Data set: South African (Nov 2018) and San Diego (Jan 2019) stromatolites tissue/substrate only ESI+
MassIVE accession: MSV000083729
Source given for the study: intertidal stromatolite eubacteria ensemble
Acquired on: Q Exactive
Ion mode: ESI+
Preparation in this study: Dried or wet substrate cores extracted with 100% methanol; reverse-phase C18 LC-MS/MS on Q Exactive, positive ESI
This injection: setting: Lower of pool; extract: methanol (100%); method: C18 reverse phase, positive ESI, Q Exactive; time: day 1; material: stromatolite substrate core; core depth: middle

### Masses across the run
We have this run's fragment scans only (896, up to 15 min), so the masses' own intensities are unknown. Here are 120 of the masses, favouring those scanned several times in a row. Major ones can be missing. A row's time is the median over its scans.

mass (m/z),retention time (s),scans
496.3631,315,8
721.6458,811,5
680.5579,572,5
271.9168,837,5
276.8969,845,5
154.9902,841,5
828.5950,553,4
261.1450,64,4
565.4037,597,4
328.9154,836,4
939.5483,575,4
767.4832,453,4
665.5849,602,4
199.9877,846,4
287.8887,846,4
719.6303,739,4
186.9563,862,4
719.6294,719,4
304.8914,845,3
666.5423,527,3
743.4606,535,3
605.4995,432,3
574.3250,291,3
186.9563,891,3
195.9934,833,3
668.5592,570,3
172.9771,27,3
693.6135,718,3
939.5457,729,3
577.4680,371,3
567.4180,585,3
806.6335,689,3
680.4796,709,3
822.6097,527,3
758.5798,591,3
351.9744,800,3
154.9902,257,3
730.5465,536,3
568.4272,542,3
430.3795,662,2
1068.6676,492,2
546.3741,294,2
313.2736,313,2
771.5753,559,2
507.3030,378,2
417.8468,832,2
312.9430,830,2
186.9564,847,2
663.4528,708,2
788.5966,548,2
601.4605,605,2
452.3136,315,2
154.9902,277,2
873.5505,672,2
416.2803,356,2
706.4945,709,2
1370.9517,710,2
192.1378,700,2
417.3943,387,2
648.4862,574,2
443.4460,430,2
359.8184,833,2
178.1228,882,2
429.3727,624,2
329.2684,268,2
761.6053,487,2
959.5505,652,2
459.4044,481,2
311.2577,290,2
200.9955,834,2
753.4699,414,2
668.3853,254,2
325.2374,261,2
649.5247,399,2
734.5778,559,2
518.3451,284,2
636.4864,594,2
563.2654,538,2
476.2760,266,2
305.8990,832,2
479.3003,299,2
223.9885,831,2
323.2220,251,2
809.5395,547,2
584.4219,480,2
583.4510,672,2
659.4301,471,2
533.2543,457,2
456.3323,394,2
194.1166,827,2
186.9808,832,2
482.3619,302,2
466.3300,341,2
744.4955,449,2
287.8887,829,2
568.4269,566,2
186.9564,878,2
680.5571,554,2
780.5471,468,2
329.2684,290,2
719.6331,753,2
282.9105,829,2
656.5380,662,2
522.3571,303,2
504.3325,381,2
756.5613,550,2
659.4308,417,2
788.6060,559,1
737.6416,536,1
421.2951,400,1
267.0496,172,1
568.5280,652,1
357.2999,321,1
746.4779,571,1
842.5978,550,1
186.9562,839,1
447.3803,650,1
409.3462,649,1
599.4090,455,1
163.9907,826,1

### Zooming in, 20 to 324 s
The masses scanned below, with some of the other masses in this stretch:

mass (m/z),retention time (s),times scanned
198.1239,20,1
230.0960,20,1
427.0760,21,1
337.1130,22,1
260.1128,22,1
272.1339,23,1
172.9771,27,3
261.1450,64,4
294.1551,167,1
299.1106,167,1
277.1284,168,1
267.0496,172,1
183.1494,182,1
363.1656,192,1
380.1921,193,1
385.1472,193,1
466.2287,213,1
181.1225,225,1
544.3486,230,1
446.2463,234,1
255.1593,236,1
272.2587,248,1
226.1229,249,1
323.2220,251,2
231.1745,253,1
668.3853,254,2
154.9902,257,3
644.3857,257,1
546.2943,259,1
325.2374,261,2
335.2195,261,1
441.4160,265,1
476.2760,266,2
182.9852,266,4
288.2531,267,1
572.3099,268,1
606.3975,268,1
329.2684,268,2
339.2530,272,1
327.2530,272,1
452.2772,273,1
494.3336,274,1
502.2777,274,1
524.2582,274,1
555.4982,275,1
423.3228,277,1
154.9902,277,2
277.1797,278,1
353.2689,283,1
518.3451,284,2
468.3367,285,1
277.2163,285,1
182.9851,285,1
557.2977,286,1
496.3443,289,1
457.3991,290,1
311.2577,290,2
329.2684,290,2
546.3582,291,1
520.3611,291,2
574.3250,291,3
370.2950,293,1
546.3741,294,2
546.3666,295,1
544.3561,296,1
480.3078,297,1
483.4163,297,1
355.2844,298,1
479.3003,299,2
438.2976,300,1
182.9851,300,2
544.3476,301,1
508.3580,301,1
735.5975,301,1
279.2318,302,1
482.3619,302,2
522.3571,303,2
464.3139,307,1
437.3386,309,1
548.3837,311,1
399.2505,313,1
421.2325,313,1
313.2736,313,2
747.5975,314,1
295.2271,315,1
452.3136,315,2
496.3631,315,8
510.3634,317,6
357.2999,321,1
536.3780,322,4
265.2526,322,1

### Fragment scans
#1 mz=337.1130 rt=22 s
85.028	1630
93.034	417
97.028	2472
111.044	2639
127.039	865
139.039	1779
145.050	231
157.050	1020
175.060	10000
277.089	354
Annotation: Level 3: related to the [M+H]+ ion of 4-hydroxy-5-[[(2R,3R,4S,5S,6R)-3,4,5-trihydroxy-6-(hydroxymethyl)oxan-2-yl]oxymethyl]oxolan-2-one, O=C1CC(O)C(COC2OC(CO)C(O)C(O)C2O)O1, with +C2H2O (+42.0106 Da). So [M+H]+ of C13H20O10. Treat the relationship as a lead only.
Peak formulas, by exact mass: 85.028 C4H5O2+ | 97.028 C5H5O2+ | 111.044 C6H7O2+ | 127.039 C6H7O3+ | 139.039 C7H7O3+ | 157.050 C7H9O4+ | 175.060 C7H11O5+

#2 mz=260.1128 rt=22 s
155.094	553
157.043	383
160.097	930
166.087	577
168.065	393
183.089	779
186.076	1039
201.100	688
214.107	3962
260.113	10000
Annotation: Ion C11H18NO6+, likely [M+H]+ of C11H17NO6; structure open. Confidence 0.92.
Peak formulas, by exact mass: 160.097 C7H14NO3+ | 166.087 C9H12NO2+ loss of C2H6O4 | 168.065 C8H10NO3+ loss of C3H8O3 | 183.089 C9H13NO3+• | 186.076 C8H12NO4+ loss of C3H6O2 | 214.107 C10H16NO4+ loss of CH2O2 | 260.113 precursor
Chance of each structure for C11H17NO6 [M+H]+: 25% COC1=C(NC(C)C(=O)O)CC(O)(CO)CC1=O | 6% COC1=C(N(C)CC(=O)O)CC(O)(CO)CC1=O (in silico) | 69% none of these

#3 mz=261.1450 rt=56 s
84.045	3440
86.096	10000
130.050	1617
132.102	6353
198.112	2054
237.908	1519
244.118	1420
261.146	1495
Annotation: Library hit: gamma-Glutamylleucine; C11H20N2O5; [M+H]+; CC(C)CC(NC(=O)CCC(N)C(=O)O)C(=O)O. Isomers are not excluded.
Peak formulas, by exact mass: 84.045 C4H6NO+ | 86.096 C5H12N+ | 130.050 C5H8NO3+ | 132.102 C6H14NO2+ | 198.112 C10H16NO3+ loss of CH5NO2 | 244.118 C11H18NO5+ loss of NH3 | 261.146 precursor

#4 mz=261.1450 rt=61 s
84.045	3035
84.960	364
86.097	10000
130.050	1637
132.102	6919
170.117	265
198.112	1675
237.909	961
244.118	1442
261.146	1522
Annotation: [M+H]+ of gamma-Glutamylleucine (C11H20N2O5); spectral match. CC(C)CC(NC(=O)CCC(N)C(=O)O)C(=O)O Regioisomers cannot be ruled out by MS2.
Peak formulas, by exact mass: 84.045 C4H6NO+ | 86.097 C5H12N+ | 130.050 C5H8NO3+ | 132.102 C6H14NO2+ | 170.117 C9H16NO2+ loss of C2H5NO3 | 198.112 C10H16NO3+ loss of CH5NO2 | 244.118 C11H18NO5+ loss of NH3 | 261.146 precursor

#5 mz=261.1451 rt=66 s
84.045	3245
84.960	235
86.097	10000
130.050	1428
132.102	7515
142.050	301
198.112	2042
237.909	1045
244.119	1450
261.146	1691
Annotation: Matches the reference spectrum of gamma-Glutamylleucine. Formula C11H20N2O5, ion [M+H]+, structure CC(C)CC(NC(=O)CCC(N)C(=O)O)C(=O)O. Regioisomers cannot be ruled out by MS2.
Peak formulas, by exact mass: 84.045 C4H6NO+ | 86.097 C5H12N+ | 130.050 C5H8NO3+ | 132.102 C6H14NO2+ | 142.050 C6H8NO3+ | 198.112 C10H16NO3+ loss of CH5NO2 | 244.119 C11H18NO5+ loss of NH3 | 261.146 precursor

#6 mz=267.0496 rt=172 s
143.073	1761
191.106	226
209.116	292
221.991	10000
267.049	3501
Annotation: Ion C12H16BrN2+, likely [M+H]+ of C12H15BrN2; structure open. Confidence 0.99. Class: Indoles and derivatives.
Peak formulas, by exact mass: 143.073 C10H9N+• | 221.991 C10H9BrN+ loss of C2H7N | 267.049 precursor
Chance of each structure for C12H15BrN2 [M+H]+: 25% 5-Bromo-DMT, CN(C)CCc1c[nH]c2ccc(Br)cc12 | 7% 2-(6-bromo-1H-indol-3-yl)-N,N-dimethylethanamine, CN(C)CCc1c[nH]c2cc(Br)ccc12 | 68% none of these

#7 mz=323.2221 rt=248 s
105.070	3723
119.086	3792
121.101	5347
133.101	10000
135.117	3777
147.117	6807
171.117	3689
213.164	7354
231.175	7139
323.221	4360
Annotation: Composition C19H31O4+; not identified further. Confidence 1.00.
Peak formulas, by exact mass: 105.070 C8H9+ | 119.086 C9H11+ | 121.101 C9H13+ | 133.101 C10H13+ | 135.117 C10H15+ | 147.117 C11H15+ | 171.117 C13H15+ | 213.164 C16H21+ | 231.175 C16H23O+ loss of C3H8O3 | 323.221 precursor

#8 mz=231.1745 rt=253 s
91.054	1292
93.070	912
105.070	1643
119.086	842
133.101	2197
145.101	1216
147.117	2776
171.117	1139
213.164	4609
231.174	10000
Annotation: Composition C16H23O+; not identified further. Confidence 1.00.
Peak formulas, by exact mass: 91.054 C7H7+ | 93.070 C7H9+ | 105.070 C8H9+ | 119.086 C9H11+ | 133.101 C10H13+ loss of C6H10O | 145.101 C11H13+ loss of C5H10O | 147.117 C11H15+ loss of C5H8O | 171.117 C13H15+ loss of C3H8O | 213.164 C16H21+ loss of H2O | 231.174 precursor

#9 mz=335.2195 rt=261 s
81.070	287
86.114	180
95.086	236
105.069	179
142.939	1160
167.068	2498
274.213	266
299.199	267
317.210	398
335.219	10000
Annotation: Composition C18H32NaO4+; not identified further. Confidence 0.92.
Peak formulas, by exact mass: 81.070 C6H9+ | 95.086 C7H11+ | 167.068 C7H12NaO3+ | 317.210 C18H30NaO3+ loss of H2O | 335.219 precursor

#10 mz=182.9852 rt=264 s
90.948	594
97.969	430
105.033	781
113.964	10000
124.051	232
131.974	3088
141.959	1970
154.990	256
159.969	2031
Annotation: Likely inorganic or metal-containing ion. Confidence 0.80.

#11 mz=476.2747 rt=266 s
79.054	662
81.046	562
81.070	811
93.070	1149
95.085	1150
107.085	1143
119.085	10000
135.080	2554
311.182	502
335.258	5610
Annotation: lysophosphatidylethanolamine; LPE 18:3; C23H42NO7P; [M+H]+. Double-bond position and branching are not determined.
Peak formulas, by exact mass: 79.054 C6H7+ | 81.070 C6H9+ | 93.070 C7H9+ | 95.085 C7H11+ | 107.085 C8H11+ | 119.085 C9H11+ | 135.080 C9H11O+ | 335.258 C21H35O3+

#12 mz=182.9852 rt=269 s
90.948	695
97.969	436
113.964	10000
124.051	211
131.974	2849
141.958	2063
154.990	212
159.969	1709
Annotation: Likely inorganic or metal-containing ion. Confidence 0.80.

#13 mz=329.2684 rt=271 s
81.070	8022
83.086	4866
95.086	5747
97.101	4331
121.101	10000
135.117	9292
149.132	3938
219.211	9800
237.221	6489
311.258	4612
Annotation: Composition C19H37O4+; not identified further. Confidence 1.00. Class: Glycerolipids.
Peak formulas, by exact mass: 81.070 C6H9+ | 83.086 C6H11+ | 95.086 C7H11+ | 97.101 C7H13+ | 121.101 C9H13+ | 135.117 C10H15+ | 149.132 C11H17+ | 219.211 C16H27+ | 237.221 C16H29O+ loss of C3H8O3 | 311.258 C19H35O3+ loss of H2O

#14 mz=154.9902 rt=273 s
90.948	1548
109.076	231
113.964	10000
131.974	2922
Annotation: Likely iron adduct ion: FeC4H7N2O+. Confidence 0.86.

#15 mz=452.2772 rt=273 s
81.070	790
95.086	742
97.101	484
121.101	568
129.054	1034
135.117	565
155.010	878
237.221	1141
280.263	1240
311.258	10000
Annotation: [M+H]+ of LPE 16:1, C21H42NO7P (rule-based lipid annotation). The chain is known only by its carbons and double bonds.
Peak formulas, by exact mass: 81.070 C6H9+ | 95.086 C7H11+ | 97.101 C7H13+ | 121.101 C9H13+ | 129.054 C6H9O3+ | 135.117 C10H15+ | 155.010 C3H8O5P+ | 237.221 C16H29O+ | 280.263 C18H34NO+ | 311.258 C19H35O3+

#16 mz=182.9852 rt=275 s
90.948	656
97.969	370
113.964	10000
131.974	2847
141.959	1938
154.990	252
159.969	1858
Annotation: Likely inorganic or metal-containing ion. Confidence 0.80.

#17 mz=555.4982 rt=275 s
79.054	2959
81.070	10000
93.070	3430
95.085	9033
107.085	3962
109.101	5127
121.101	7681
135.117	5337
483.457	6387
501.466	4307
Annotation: Ion C34H67O5+, likely [M+H]+ of C34H66O5; structure open. Confidence 0.78.
Peak formulas, by exact mass: 79.054 C6H7+ | 81.070 C6H9+ | 93.070 C7H9+ | 95.085 C7H11+ | 107.085 C8H11+ | 109.101 C8H13+ | 121.101 C9H13+ | 135.117 C10H15+ | 483.457 C34H59O+ | 501.466 C34H61O2+ loss of 3 H2O

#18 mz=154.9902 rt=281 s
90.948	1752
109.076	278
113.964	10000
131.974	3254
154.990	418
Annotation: Likely inorganic or metal-containing ion. Confidence 0.80.

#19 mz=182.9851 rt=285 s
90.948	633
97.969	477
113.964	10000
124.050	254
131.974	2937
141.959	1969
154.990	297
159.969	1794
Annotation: Likely inorganic or metal-containing ion. Confidence 0.80.

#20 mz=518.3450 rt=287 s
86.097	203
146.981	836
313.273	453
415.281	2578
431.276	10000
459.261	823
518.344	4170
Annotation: Ion formula probably C28H49NNaO6+. This scan alone may not settle the call. Confidence 0.72.
Peak formulas, by exact mass: 313.273 C19H37O3+ | 415.281 C24H40NaO4+ | 431.276 C24H40NaO5+ loss of C4H9NO | 518.344 precursor

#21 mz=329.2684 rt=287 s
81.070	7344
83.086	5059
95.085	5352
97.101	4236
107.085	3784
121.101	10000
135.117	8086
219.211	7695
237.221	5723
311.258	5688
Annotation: Composition C19H37O4+; not identified further. Confidence 1.00.
Peak formulas, by exact mass: 81.070 C6H9+ | 83.086 C6H11+ | 95.085 C7H11+ | 97.101 C7H13+ | 107.085 C8H11+ | 121.101 C9H13+ | 135.117 C10H15+ | 219.211 C16H27+ | 237.221 C16H29O+ loss of C3H8O3 | 311.258 C19H35O3+ loss of H2O

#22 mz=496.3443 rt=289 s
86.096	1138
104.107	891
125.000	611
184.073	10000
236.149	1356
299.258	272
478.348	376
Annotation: Low-mass fragments fit 104.107 C5H14NO+, 86.096 C5H12N+. Formula: undetermined. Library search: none.

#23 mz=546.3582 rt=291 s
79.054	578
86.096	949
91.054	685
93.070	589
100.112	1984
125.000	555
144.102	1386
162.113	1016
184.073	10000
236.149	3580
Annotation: lysophosphatidylcholine; LPC 20:3; C28H52NO7P; [M+H]+.
Peak formulas, by exact mass: 79.054 C6H7+ | 86.096 C5H12N+ | 91.054 C7H7+ | 93.070 C7H9+ | 100.112 C6H14N+ | 125.000 C2H6O4P+ | 144.102 C7H14NO2+ | 162.113 C7H16NO3+ | 184.073 C5H15NO4P+

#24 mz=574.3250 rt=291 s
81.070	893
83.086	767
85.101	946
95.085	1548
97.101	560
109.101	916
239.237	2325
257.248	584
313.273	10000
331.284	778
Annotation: Tentatively the lipid SQMG 16:0 (C25H48O11S, [M+NH4]+). Confidence 0.59.
Peak formulas, by exact mass: 81.070 C6H9+ | 83.086 C6H11+ | 85.101 C6H13+ | 95.085 C7H11+ | 97.101 C7H13+ | 109.101 C8H13+ | 239.237 C16H31O+ | 257.248 C16H33O2+ | 313.273 C19H37O3+ | 331.284 C19H39O4+

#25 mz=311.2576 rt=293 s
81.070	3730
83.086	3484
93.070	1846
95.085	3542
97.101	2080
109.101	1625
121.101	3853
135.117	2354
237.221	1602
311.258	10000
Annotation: Composition C19H35O3+; not identified further. Confidence 1.00.
Peak formulas, by exact mass: 81.070 C6H9+ | 83.086 C6H11+ | 93.070 C7H9+ | 95.085 C7H11+ | 97.101 C7H13+ | 109.101 C8H13+ | 121.101 C9H13+ | 135.117 C10H15+ | 237.221 C16H29O+ loss of C3H6O2 | 311.258 precursor

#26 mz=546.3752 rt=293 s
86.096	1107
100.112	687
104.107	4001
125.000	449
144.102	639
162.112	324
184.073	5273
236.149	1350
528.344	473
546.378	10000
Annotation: Low-mass fragments fit 162.112 C7H16NO3+, 144.102 C7H14NO2+, 104.107 C5H14NO+, 100.112 C6H14N+, 86.096 C5H12N+. Commonly read as 104.107 (choline), though other structures fit. Formula: undetermined. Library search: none.

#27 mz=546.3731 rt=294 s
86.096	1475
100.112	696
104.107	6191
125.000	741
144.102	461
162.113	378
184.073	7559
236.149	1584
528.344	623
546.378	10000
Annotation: Low-mass fragments fit 162.113 C7H16NO3+, 144.102 C7H14NO2+, 104.107 C5H14NO+, 100.112 C6H14N+, 86.096 C5H12N+. Commonly read as 104.107 (choline), though other structures fit. Formula: undetermined. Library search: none.

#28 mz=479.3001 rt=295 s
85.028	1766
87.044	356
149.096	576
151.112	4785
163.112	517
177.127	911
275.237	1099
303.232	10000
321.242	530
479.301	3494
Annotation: Composition C27H43O7+; not identified further. Confidence 0.94.
Peak formulas, by exact mass: 85.028 C4H5O2+ | 149.096 C10H13O+ | 151.112 C10H15O+ | 163.112 C11H15O+ | 177.127 C12H17O+ | 275.237 C19H31O+ | 303.232 C20H31O2+ | 321.242 C20H33O3+ | 479.301 precursor

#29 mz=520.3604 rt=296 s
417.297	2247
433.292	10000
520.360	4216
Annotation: Ion formula probably C28H51NNaO6+. This scan alone may not settle the call. Confidence 0.82.
Peak formulas, by exact mass: 417.297 C24H42NaO4+ | 433.292 C24H42NaO5+ loss of C4H9NO | 520.360 precursor

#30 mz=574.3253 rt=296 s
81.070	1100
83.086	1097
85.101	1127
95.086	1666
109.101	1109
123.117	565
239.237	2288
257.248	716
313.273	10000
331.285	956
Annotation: Tentatively the lipid SQMG 16:0 (C25H48O11S, [M+NH4]+). Confidence 0.59.
Peak formulas, by exact mass: 81.070 C6H9+ | 83.086 C6H11+ | 85.101 C6H13+ | 95.086 C7H11+ | 109.101 C8H13+ | 123.117 C9H15+ | 239.237 C16H31O+ | 257.248 C16H33O2+ | 313.273 C19H37O3+ | 331.285 C19H39O4+

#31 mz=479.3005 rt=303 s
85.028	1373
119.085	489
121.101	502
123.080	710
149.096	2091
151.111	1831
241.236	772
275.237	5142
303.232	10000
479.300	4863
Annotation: Composition C27H43O7+; not identified further. Confidence 0.94.
Peak formulas, by exact mass: 85.028 C4H5O2+ | 119.085 C9H11+ | 121.101 C9H13+ | 123.080 C8H11O+ | 149.096 C10H13O+ | 151.111 C10H15O+ | 275.237 C19H31O+ | 303.232 C20H31O2+ | 479.300 precursor

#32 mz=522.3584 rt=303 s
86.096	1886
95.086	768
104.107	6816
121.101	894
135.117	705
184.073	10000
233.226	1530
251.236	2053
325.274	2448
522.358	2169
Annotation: Composition C26H53NO7P+; not identified further. Confidence 1.00.
Peak formulas, by exact mass: 86.096 C5H12N+ | 95.086 C7H11+ | 104.107 C5H14NO+ | 121.101 C9H13+ | 135.117 C10H15+ | 184.073 C5H15NO4P+ | 233.226 C17H29+ | 251.236 C17H31O+ | 325.274 C20H37O3+ | 522.358 precursor

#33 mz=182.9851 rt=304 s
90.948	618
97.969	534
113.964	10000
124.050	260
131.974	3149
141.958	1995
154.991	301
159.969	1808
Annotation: Likely inorganic or metal-containing ion. Confidence 0.80.

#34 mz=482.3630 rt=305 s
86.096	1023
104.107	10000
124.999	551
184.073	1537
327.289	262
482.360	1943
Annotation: Likely the lipid LPC O-16:0 (C24H52NO6P, [M+H]+). Confidence 0.84.
Peak formulas, by exact mass: 86.096 C5H12N+ | 104.107 C5H14NO+ | 124.999 C2H6O4P+ | 184.073 C5H15NO4P+ | 482.360 precursor

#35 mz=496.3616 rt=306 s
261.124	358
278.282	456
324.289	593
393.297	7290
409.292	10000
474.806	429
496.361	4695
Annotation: Ion formula probably C26H51NNaO6+. This scan alone may not settle the call. Confidence 0.74.
Peak formulas, by exact mass: 278.282 C17H37NNa+ | 324.289 C20H38NO2+ | 393.297 C22H42NaO4+ | 409.292 C22H42NaO5+ loss of C4H9NO | 496.361 precursor

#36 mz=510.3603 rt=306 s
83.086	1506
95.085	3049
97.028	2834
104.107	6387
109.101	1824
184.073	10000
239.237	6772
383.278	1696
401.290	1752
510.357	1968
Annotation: Low-mass fragments fit 109.101 C8H13+, 104.107 C5H14NO+, 97.028 C5H5O2+, 95.085 C7H11+, 83.086 C6H11+. Commonly read as 104.107 (choline), though other structures fit. Candidate ion formulas, none certain: C29H52NO4S+, score 0.40. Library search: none.

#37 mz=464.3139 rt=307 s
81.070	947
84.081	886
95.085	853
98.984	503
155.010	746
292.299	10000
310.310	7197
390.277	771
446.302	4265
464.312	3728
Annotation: Ion C23H47NO6P+, likely [M+H]+ of C23H46NO6P; structure open. Confidence 0.95. Class: Glycerophospholipids.
Peak formulas, by exact mass: 81.070 C6H9+ | 84.081 C5H10N+ | 95.085 C7H11+ | 98.984 H4O4P+ | 155.010 C3H8O5P+ | 292.299 C20H38N+ | 310.310 C20H40NO+ | 390.277 C20H41NO4P+ loss of C3H6O2 | 446.302 C23H45NO5P+ loss of H2O | 464.312 precursor
Chance of each structure for C23H46NO6P [M+H]+: 13% CCCCCC=CCC=CCCCCCCCCNCCOP(=O)(O)OCC(O)CO (in silico) | 87% none of these

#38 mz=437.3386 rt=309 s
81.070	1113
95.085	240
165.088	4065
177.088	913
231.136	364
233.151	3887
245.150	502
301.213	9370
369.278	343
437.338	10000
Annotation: Low-mass fragments fit 81.070 C6H9+. Formula: undetermined. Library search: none.

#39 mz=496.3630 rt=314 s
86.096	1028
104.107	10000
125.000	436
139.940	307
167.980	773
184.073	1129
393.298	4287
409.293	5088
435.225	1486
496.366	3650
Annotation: Ion formula probably C26H51NNaO6+. This scan alone may not settle the call. Confidence 0.59.
Peak formulas, by exact mass: 86.096 C5H12N+ | 104.107 C5H14NO+ | 496.366 precursor

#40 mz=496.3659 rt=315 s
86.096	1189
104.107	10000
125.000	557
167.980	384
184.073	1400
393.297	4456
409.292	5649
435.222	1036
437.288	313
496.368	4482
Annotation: Low-mass fragments fit 104.107 C5H14NO+, 86.096 C5H12N+. Commonly read as 104.107 (choline), though other structures fit. Formula: undetermined. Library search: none.

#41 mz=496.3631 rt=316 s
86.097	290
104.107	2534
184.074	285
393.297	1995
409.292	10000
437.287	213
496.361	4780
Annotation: Ion formula probably C26H51NNaO6+. This scan alone may not settle the call. Confidence 0.62.
Peak formulas, by exact mass: 104.107 C5H14NO+ | 393.297 C22H42NaO4+ | 409.292 C22H42NaO5+ loss of C4H9NO | 496.361 precursor

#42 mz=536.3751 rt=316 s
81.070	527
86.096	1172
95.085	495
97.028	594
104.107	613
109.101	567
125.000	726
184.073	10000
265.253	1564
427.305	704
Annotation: Low-mass fragments fit 109.101 C8H13+, 104.107 C5H14NO+, 97.028 C5H5O2+, 86.096 C5H12N+, 81.070 C6H9+. Candidate ion formulas, none certain: C34H50NO4+, score 0.14. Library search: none.

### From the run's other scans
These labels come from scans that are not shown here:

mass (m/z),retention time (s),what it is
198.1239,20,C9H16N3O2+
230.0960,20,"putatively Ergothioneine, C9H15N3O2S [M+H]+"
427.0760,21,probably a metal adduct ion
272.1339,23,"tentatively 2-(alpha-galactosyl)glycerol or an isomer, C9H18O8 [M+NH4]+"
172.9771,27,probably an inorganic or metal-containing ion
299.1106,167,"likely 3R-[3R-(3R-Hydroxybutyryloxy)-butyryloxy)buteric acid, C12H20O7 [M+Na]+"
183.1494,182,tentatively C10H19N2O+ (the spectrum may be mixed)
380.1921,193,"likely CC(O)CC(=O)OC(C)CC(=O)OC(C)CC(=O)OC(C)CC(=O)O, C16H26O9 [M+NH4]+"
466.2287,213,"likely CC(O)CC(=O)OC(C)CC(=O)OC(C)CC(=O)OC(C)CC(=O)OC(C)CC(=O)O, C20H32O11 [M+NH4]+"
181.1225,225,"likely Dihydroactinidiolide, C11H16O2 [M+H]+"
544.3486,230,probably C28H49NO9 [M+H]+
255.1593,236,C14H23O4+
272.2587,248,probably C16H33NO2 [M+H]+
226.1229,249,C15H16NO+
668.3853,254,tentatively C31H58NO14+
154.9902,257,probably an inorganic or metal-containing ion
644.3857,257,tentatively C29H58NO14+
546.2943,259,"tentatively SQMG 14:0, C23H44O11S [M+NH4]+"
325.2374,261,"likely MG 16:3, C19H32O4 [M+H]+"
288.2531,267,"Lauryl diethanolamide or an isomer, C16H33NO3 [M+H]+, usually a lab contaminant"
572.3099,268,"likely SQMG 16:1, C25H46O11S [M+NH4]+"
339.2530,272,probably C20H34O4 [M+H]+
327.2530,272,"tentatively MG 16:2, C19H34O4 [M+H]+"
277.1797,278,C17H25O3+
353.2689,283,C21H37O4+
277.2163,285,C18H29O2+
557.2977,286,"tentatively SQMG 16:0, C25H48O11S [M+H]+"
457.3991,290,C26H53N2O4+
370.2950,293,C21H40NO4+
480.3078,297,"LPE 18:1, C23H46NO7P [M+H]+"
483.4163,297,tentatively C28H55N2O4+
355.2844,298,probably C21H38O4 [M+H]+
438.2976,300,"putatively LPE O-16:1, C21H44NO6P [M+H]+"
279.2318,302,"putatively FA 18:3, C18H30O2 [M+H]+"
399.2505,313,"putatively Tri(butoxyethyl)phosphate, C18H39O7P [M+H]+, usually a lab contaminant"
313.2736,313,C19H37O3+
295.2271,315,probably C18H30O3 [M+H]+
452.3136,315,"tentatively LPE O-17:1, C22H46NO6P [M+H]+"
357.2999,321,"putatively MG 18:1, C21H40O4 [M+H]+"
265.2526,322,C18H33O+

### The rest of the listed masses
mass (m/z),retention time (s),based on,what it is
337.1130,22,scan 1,probably C13H20O10 [M+H]+
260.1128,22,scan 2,probably C11H17NO6 [M+H]+
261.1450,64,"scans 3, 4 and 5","putatively gamma-Glutamylleucine or an isomer, C11H20N2O5 [M+H]+"
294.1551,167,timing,probably [M+NH4]+ of the molecule that gives 299.1106 (C12H20O7)
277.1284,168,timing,probably [M+H]+ of the molecule that gives 299.1106 (C12H20O7)
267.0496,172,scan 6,probably C12H15BrN2 [M+H]+
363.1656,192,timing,probably [M+H]+ of the molecule that gives 380.1921 (C16H26O9)
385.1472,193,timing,probably [M+Na]+ of the molecule that gives 380.1921 (C16H26O9)
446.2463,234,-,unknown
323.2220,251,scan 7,C19H31O4+
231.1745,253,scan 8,C16H23O+
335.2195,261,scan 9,C18H32NaO4+
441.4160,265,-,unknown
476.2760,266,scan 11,"LPE 18:3, C23H42NO7P [M+H]+"
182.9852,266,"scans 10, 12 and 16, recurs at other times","probably an inorganic or metal-containing ion (perhaps background, or a peak's tail)"
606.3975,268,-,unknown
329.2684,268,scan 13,C19H37O4+
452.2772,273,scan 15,"LPE 16:1, C21H42NO7P [M+H]+"
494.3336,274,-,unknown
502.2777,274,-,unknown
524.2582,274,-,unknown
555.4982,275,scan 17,probably C34H66O5 [M+H]+
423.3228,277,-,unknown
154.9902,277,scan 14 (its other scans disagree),probably an iron adduct ion
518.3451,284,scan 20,tentatively C28H49NNaO6+
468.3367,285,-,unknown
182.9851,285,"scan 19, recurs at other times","probably an inorganic or metal-containing ion (perhaps background, or a peak's tail)"
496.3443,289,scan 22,unknown
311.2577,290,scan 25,C19H35O3+
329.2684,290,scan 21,C19H37O4+
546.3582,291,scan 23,"LPC 20:3, C28H52NO7P [M+H]+"
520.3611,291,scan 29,tentatively C28H51NNaO6+
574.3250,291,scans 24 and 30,"tentatively SQMG 16:0, C25H48O11S [M+NH4]+"
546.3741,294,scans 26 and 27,unknown
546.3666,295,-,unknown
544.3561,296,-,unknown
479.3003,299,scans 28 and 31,C27H43O7+
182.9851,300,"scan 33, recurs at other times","probably an inorganic or metal-containing ion (perhaps background, or a peak's tail)"
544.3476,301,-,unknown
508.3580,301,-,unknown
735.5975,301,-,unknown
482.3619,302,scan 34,"likely LPC O-16:0, C24H52NO6P [M+H]+"
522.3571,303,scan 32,C26H53NO7P+
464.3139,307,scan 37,probably C23H46NO6P [M+H]+
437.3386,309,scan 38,unknown
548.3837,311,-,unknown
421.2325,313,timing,"probably [M+Na]+ of the molecule that gives 399.2505 (putatively Tri(butoxyethyl)phosphate), usually a lab contaminant"
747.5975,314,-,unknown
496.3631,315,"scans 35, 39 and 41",tentatively C26H51NNaO6+
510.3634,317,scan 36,unknown
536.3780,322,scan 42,unknown

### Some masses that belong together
- At 167 s, 3 masses probably come from one molecule, likely 3R-[3R-(3R-Hydroxybutyryloxy)-butyryloxy)buteric acid (C12H20O7): 299.1106 [M+Na]+, 277.1284 [M+H]+ and 294.1551 [M+NH4]+.
- At 193 s, 3 masses probably come from one molecule, likely CC(O)CC(=O)OC(C)CC(=O)OC(C)CC(=O)OC(C)CC(=O)O (C16H26O9): 380.1921 [M+NH4]+, 363.1656 [M+H]+ and 385.1472 [M+Na]+.
- At 313 s, 2 masses probably come from one molecule, putatively Tri(butoxyethyl)phosphate (C18H39O7P), usually a lab contaminant: 399.2505 [M+H]+ and 421.2325 [M+Na]+.